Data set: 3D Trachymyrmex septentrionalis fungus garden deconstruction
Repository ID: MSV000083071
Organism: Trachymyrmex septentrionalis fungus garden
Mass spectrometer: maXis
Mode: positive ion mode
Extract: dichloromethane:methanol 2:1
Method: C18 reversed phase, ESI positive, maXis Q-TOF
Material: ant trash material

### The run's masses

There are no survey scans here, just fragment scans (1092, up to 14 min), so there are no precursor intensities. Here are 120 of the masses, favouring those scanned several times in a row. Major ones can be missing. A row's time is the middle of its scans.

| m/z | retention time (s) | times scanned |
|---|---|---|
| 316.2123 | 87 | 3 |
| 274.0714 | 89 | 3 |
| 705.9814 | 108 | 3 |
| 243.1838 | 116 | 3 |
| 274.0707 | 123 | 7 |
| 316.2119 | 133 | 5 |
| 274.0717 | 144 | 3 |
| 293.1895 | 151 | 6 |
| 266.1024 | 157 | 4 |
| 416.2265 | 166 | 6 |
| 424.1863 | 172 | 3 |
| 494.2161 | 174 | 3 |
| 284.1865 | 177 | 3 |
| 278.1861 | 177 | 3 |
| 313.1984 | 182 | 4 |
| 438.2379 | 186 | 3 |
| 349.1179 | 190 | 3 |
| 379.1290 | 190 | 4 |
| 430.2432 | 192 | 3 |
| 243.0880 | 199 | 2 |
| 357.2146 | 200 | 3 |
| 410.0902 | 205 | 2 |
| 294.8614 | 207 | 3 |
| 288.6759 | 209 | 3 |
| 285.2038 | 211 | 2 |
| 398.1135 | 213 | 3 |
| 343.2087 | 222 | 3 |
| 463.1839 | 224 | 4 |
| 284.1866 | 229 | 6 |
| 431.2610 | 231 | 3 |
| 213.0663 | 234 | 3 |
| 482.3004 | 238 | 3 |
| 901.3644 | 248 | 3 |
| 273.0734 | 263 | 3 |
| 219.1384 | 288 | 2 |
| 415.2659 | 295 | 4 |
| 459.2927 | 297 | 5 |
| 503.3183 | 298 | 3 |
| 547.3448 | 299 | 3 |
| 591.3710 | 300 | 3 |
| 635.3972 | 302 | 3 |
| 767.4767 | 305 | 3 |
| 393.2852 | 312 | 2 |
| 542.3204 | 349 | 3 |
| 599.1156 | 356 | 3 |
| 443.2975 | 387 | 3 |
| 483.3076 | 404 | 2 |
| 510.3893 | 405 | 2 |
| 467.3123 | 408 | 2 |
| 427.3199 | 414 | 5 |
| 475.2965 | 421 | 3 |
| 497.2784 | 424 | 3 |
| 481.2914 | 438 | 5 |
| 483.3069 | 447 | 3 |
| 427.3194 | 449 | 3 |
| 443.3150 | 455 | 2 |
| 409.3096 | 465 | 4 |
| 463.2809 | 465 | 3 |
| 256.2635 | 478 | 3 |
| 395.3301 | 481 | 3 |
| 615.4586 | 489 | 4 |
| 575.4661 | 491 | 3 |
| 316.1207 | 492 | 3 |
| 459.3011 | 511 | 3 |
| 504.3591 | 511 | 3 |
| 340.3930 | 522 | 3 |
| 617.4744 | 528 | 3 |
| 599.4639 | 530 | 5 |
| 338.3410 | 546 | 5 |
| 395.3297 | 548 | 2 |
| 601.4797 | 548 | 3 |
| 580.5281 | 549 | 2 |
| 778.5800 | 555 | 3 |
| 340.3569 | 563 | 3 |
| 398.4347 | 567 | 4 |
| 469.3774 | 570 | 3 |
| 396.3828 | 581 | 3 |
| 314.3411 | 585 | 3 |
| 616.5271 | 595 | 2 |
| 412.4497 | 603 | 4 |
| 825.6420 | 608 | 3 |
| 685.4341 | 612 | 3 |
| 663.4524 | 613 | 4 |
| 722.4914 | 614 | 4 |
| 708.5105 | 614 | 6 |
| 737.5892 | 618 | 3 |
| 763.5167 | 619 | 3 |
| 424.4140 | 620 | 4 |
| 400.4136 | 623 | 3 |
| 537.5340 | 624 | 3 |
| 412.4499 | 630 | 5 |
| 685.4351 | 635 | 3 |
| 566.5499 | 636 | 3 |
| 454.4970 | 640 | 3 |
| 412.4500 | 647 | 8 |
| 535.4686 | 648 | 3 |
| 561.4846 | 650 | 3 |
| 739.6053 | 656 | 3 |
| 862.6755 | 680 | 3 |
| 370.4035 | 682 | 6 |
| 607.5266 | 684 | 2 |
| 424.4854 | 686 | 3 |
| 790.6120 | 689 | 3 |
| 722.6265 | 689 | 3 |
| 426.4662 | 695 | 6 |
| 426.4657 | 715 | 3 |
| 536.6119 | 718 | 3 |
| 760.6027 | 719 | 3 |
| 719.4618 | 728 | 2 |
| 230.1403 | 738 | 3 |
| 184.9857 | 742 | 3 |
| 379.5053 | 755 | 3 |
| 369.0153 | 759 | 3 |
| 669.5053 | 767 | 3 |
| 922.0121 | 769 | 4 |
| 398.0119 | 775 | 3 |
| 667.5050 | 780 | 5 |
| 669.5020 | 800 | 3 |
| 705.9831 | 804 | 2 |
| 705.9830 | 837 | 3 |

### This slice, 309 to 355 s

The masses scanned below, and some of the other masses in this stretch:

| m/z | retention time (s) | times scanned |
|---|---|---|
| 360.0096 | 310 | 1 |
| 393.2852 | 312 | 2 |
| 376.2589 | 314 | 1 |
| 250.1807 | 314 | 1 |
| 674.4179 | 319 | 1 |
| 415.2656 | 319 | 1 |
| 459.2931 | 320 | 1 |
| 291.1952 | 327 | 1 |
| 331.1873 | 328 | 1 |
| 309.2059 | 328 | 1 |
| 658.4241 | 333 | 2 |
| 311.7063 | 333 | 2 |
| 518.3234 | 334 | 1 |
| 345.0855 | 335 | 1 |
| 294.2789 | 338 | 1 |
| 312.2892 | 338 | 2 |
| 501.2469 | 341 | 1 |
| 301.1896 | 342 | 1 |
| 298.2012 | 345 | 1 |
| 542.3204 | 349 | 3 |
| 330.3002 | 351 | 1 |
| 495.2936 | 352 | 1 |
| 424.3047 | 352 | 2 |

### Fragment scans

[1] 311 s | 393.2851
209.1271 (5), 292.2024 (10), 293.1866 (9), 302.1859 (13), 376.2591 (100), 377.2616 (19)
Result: Tentatively CC(C)(C)C(=O)Nc1cc(NC(=O)C(C)(C)C)cc(NC(=O)C(C)(C)C)c1 (C21H33N3O3, [M+NH4]+). (p = 0.67). Class: Benzene and substituted derivatives.
Fragment ions:
- 292.2024 C16H26N3O2+
- 293.1866 C16H25N2O3+
- 376.2591 C21H34N3O3+ (NH3 lost)
Possible structures for C21H33N3O3 [M+NH4]+ (probability):
- CC(C)(C)C(=O)Nc1cc(NC(=O)C(C)(C)C)cc(NC(=O)C(C)(C)C)c1: 0.67
- N-[3,5-bis(2-methylbutanoylamino)phenyl]-2-methylbutanamide, CCC(C)C(=O)Nc1cc(NC(=O)C(C)CC)cc(NC(=O)C(C)CC)c1: 0.05
- none of these: 0.28

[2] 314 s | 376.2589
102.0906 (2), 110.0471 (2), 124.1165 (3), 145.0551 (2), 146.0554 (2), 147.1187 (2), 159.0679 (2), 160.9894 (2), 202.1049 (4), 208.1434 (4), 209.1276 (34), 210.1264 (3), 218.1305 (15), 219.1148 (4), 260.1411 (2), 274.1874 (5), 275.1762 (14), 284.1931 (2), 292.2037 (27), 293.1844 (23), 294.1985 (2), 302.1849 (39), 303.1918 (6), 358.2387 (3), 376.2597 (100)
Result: Comes out with scan 1, and the two masses fit one molecule, C21H33N3O3, as [M+NH4]+ there and [M+H]+ here. The ion is then C21H34N3O3+.

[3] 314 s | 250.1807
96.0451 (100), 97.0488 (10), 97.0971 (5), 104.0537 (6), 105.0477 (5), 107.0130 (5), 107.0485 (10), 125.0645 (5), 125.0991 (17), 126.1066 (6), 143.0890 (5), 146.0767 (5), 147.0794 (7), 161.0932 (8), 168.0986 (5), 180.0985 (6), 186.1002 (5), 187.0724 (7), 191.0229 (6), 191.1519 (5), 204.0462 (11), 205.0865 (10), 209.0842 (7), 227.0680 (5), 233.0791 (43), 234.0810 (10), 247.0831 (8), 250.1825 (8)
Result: Ion C15H24NO2+, likely [M+H]+ of C15H23NO2; structure open. (p = 0.77).
Fragment ions:
- 96.0451 C5H6NO+
- 107.0485 C7H7O+
- 250.1825 C15H24NO2+ (precursor)
Possible structures for C15H23NO2 [M+H]+ (probability):
- CC=CCCCCC1=C(C)C(=O)N2CCCC2O1: 0.06
- 1-(2,3-dihydro-1H-pyrrol-1-yl)-2-methyldec-8-ene-1,3-dione, CC=CCCCCC(=O)C(C)C(=O)N1C=CCC1: 0.05
- none of these: 0.89

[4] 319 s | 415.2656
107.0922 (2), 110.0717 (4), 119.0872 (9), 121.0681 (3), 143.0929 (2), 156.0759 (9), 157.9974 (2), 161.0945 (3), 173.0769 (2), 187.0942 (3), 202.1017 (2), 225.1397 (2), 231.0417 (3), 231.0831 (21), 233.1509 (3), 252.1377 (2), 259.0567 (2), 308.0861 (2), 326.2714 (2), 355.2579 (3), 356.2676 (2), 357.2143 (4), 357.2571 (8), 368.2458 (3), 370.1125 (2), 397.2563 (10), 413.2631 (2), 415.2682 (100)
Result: Precursor loses H2O to 397.2563. Small ions: 143.0929 C5H11N4O+. No formula scored well. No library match.

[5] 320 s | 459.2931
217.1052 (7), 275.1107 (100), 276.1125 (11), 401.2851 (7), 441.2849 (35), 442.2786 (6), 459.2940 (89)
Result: Ion C22H44NaO8+, likely [M+Na]+ of C22H44O8; structure open. (p = 0.82).
Fragment ions:
- 217.1052 C8H18NaO5+
- 275.1107 C10H20NaO7+
- 441.2849 C22H42NaO7+ (H2O lost)

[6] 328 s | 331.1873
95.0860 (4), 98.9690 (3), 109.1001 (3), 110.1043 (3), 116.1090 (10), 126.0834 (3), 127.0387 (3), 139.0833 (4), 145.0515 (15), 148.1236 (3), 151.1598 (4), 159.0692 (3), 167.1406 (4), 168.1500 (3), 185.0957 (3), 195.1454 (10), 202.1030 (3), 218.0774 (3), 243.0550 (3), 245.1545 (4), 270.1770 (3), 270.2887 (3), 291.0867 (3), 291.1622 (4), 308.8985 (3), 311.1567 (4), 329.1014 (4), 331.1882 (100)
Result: Best ion formula, uncertain: C18H28NaO4+.

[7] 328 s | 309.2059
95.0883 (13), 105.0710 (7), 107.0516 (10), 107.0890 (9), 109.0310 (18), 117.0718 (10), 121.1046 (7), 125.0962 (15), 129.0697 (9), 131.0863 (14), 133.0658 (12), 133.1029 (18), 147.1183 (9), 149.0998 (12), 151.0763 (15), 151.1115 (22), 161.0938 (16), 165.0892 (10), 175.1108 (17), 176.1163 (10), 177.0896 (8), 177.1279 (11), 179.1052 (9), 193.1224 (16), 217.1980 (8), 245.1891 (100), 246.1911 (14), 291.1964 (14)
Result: Ion formula C18H29O4+; adduct and structure open. A better scan would help confirm this.

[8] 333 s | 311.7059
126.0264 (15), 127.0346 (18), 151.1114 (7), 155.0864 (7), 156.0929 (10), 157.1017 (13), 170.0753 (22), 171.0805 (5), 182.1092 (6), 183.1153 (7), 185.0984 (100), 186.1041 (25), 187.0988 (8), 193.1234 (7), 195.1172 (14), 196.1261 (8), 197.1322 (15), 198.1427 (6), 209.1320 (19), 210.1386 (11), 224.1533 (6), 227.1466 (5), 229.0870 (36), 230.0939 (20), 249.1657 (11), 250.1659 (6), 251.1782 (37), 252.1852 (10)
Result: No formula scored well. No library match.

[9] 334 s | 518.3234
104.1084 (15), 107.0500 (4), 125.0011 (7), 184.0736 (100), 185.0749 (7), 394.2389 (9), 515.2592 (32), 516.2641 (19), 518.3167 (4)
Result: A weak lead: LPC 18:3, C26H48NO7P, [M+H]+. (p = 0.58).
Fragment ions:
- 104.1084 C5H14NO+
- 107.0500 C7H7O+
- 125.0011 C2H6O4P+
- 184.0736 C5H15NO4P+
- 394.2389 C18H37NO6P+

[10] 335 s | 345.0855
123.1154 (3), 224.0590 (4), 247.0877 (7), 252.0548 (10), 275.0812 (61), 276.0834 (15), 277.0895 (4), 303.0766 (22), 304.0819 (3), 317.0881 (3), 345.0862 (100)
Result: Best ion formula, uncertain: C20H13N2O4+. (p = 0.61).
Fragment ions:
- 247.0877 C16H11N2O+ (C4H2O3 lost)
- 252.0548 C14H8N2O3+•
- 275.0812 C17H11N2O2+ (C3H2O2 lost)
- 303.0766 C18H11N2O3+ (C2H2O lost)
- 345.0862 C20H13N2O4+ (precursor)

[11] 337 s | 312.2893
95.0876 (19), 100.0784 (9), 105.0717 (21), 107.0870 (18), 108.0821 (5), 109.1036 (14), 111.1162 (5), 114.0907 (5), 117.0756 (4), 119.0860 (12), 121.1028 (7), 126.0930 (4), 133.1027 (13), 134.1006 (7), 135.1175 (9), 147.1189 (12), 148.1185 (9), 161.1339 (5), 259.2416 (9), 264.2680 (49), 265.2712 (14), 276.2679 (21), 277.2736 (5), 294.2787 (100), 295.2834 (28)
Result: A weak lead: SPB 19:2;O2, C19H37NO2, [M+H]+. (p = 0.82).
Fragment ions:
- 108.0821 C7H10N+
- 111.1162 C8H15+
- 114.0907 C6H12NO+
- 119.0860 C9H11+
- 133.1027 C10H13+
- 135.1175 C10H15+
- 161.1339 C12H17+
- 259.2416 C19H31+ (2 H2O + NH3 lost)
- 264.2680 C18H34N+ (CH4O2 lost)
- 276.2679 C19H34N+ (2 H2O lost)
- 294.2787 C19H36NO+ (H2O lost)

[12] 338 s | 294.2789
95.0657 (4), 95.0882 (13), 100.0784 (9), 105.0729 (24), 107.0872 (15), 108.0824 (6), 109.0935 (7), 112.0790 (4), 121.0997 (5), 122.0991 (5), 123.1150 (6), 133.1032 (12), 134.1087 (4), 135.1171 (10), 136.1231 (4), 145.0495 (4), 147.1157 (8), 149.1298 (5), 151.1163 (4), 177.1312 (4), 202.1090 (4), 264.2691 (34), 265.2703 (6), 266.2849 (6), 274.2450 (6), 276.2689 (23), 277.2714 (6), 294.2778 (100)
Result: Elutes with scan 11, and together they fit one molecule, C19H37NO2, as [M+H]+ there and [M+H-H2O]+ here. Without that clue: Precursor loses H2O to 276.2689, CO to 266.2849, CH2O to 264.2691. Small ions: 135.1171 C10H15+. No formula scored well. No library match.

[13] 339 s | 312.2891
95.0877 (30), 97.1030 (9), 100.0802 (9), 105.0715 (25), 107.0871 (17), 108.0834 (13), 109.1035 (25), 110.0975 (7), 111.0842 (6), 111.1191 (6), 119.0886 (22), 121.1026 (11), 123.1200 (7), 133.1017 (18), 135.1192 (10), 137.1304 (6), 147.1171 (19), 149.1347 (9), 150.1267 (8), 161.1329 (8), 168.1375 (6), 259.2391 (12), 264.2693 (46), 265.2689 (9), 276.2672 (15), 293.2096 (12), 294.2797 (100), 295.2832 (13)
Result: Ion formula C19H38NO2+; adduct and structure open. A better scan would help confirm this. (p = 0.97).
Fragment ions:
- 110.0975 C7H12N+
- 121.1026 C9H13+
- 133.1017 C10H13+
- 147.1171 C11H15+
- 161.1329 C12H17+
- 264.2693 C18H34N+ (CH4O2 lost)
- 294.2797 C19H36NO+ (H2O lost)

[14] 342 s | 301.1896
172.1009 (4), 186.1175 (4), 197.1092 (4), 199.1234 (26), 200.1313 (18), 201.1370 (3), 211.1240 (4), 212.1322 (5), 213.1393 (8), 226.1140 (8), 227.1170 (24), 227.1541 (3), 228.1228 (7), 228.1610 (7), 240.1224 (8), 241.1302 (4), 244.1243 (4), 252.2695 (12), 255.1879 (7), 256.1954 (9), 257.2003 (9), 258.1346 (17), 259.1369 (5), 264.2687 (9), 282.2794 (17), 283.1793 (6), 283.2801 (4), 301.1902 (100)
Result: Precursor loses H2O to 283.1793, CO2 to 257.2003. No formula scored well. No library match.

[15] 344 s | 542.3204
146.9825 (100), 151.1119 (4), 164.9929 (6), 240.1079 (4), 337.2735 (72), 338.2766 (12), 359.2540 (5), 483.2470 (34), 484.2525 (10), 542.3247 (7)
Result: Ion C26H50NNaO7P+, likely [M+Na]+ of C26H50NO7P; structure open. (p = 0.97). Class: Glycerophospholipids.
Fragment ions:
- 146.9825 C2H5NaO4P+
- 151.1119 C10H15O+
- 164.9929 C2H7NaO5P+
- 483.2470 C23H41NaO7P+ (C3H9N lost)
- 542.3247 C26H50NNaO7P+ (precursor)

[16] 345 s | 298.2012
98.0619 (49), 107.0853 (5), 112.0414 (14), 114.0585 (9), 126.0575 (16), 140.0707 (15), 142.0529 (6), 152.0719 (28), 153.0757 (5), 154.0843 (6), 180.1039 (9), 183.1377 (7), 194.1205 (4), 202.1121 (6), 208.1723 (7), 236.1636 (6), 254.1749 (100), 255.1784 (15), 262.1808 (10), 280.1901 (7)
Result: Precursor loses 2 H2O to 262.1808. Small ions: 152.0719 C8H10NO2+. No formula scored well. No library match.

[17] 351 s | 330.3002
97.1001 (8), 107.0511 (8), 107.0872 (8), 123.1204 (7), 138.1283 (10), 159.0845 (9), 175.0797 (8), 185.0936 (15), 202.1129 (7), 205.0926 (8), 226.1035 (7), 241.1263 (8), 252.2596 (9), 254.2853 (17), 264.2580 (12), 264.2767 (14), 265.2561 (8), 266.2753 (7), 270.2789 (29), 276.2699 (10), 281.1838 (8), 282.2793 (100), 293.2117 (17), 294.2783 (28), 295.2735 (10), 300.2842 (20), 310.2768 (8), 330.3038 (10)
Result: Ion formula C19H40NO3+; adduct and structure open. (p = 0.95).
Fragment ions:
- 138.1283 C9H16N+
- 254.2853 C17H36N+ (C2H4O3 lost)
- 270.2789 C17H36NO+ (C2H4O2 lost)
- 276.2699 C19H34N+ (3 H2O lost)
- 282.2793 C18H36NO+ (CH4O2 lost)
- 294.2783 C19H36NO+ (2 H2O lost)
- 330.3038 C19H40NO3+ (precursor)

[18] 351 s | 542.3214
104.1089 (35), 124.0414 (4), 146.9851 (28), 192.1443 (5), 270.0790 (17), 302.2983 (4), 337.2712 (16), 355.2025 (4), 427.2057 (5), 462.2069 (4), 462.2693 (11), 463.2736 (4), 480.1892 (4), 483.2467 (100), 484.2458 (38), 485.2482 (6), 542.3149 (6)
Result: Best ion formula, uncertain: C26H50NNaO7P+. (p = 0.70). Class: Glycerophospholipids.
Fragment ions:
- 146.9851 C4H4O4P+
- 337.2712 C19H38NaO3+
- 483.2467 C23H41NaO7P+ (C3H9N lost)
- 484.2458 C22H40NNaO7P+ (C4H10 lost)

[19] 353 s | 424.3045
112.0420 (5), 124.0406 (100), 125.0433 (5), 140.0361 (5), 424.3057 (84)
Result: Ion formula C24H42NO5+; adduct and structure open. (p = 0.91).
Fragment ions:
- 124.0406 C6H6NO2+
- 424.3057 C24H42NO5+ (precursor)

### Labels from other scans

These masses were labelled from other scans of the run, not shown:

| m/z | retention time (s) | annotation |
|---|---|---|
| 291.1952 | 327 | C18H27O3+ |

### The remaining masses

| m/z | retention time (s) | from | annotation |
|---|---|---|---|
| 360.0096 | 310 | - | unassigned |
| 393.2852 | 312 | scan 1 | tentatively CC(C)(C)C(=O)Nc1cc(NC(=O)C(C)(C)C)cc(NC(=O)C(C)(C)C)c1, C21H33N3O3 [M+NH4]+, usually a lab contaminant |
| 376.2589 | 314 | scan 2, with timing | probably [M+H]+ of the molecule that gives 393.2852 (C21H33N3O3), usually a lab contaminant |
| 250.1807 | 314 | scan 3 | probably C15H23NO2 [M+H]+ |
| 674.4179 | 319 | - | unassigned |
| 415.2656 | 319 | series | likely a PEG-type polymer or detergent, in a series with steps of C2H4O |
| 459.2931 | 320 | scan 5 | probably C22H44O8 [M+Na]+, in a PEG-type series, so probably a contaminant |
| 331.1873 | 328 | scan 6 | tentatively C18H28NaO4+ |
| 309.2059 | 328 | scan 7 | probably C18H29O4+ |
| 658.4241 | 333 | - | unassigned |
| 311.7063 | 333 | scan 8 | unassigned |
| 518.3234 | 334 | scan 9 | tentatively LPC 18:3, C26H48NO7P [M+H]+ |
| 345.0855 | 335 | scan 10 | tentatively C20H13N2O4+ |
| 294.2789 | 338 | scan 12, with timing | probably [M+H-H2O]+ of the molecule that gives 312.2892 (tentatively SPB 19:2;O2) |
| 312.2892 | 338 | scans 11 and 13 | tentatively SPB 19:2;O2, C19H37NO2 [M+H]+ |
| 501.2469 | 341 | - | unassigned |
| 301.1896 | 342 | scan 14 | unassigned |
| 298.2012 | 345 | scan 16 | unassigned |
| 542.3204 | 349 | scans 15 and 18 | probably C26H50NO7P [M+Na]+ |
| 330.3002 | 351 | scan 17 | C19H40NO3+ |
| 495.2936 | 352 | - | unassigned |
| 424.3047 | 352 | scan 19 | C24H42NO5+ |

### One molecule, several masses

- At 312 s, 2 masses probably come from one molecule, tentatively CC(C)(C)C(=O)Nc1cc(NC(=O)C(C)(C)C)cc(NC(=O)C(C)(C)C)c1 (C21H33N3O3), usually a lab contaminant: 393.2852 [M+NH4]+ and 376.2589 [M+H]+.
- At 338 s, 2 masses probably come from one molecule, tentatively SPB 19:2;O2 (C19H37NO2): 312.2892 [M+H]+ and 294.2789 [M+H-H2O]+.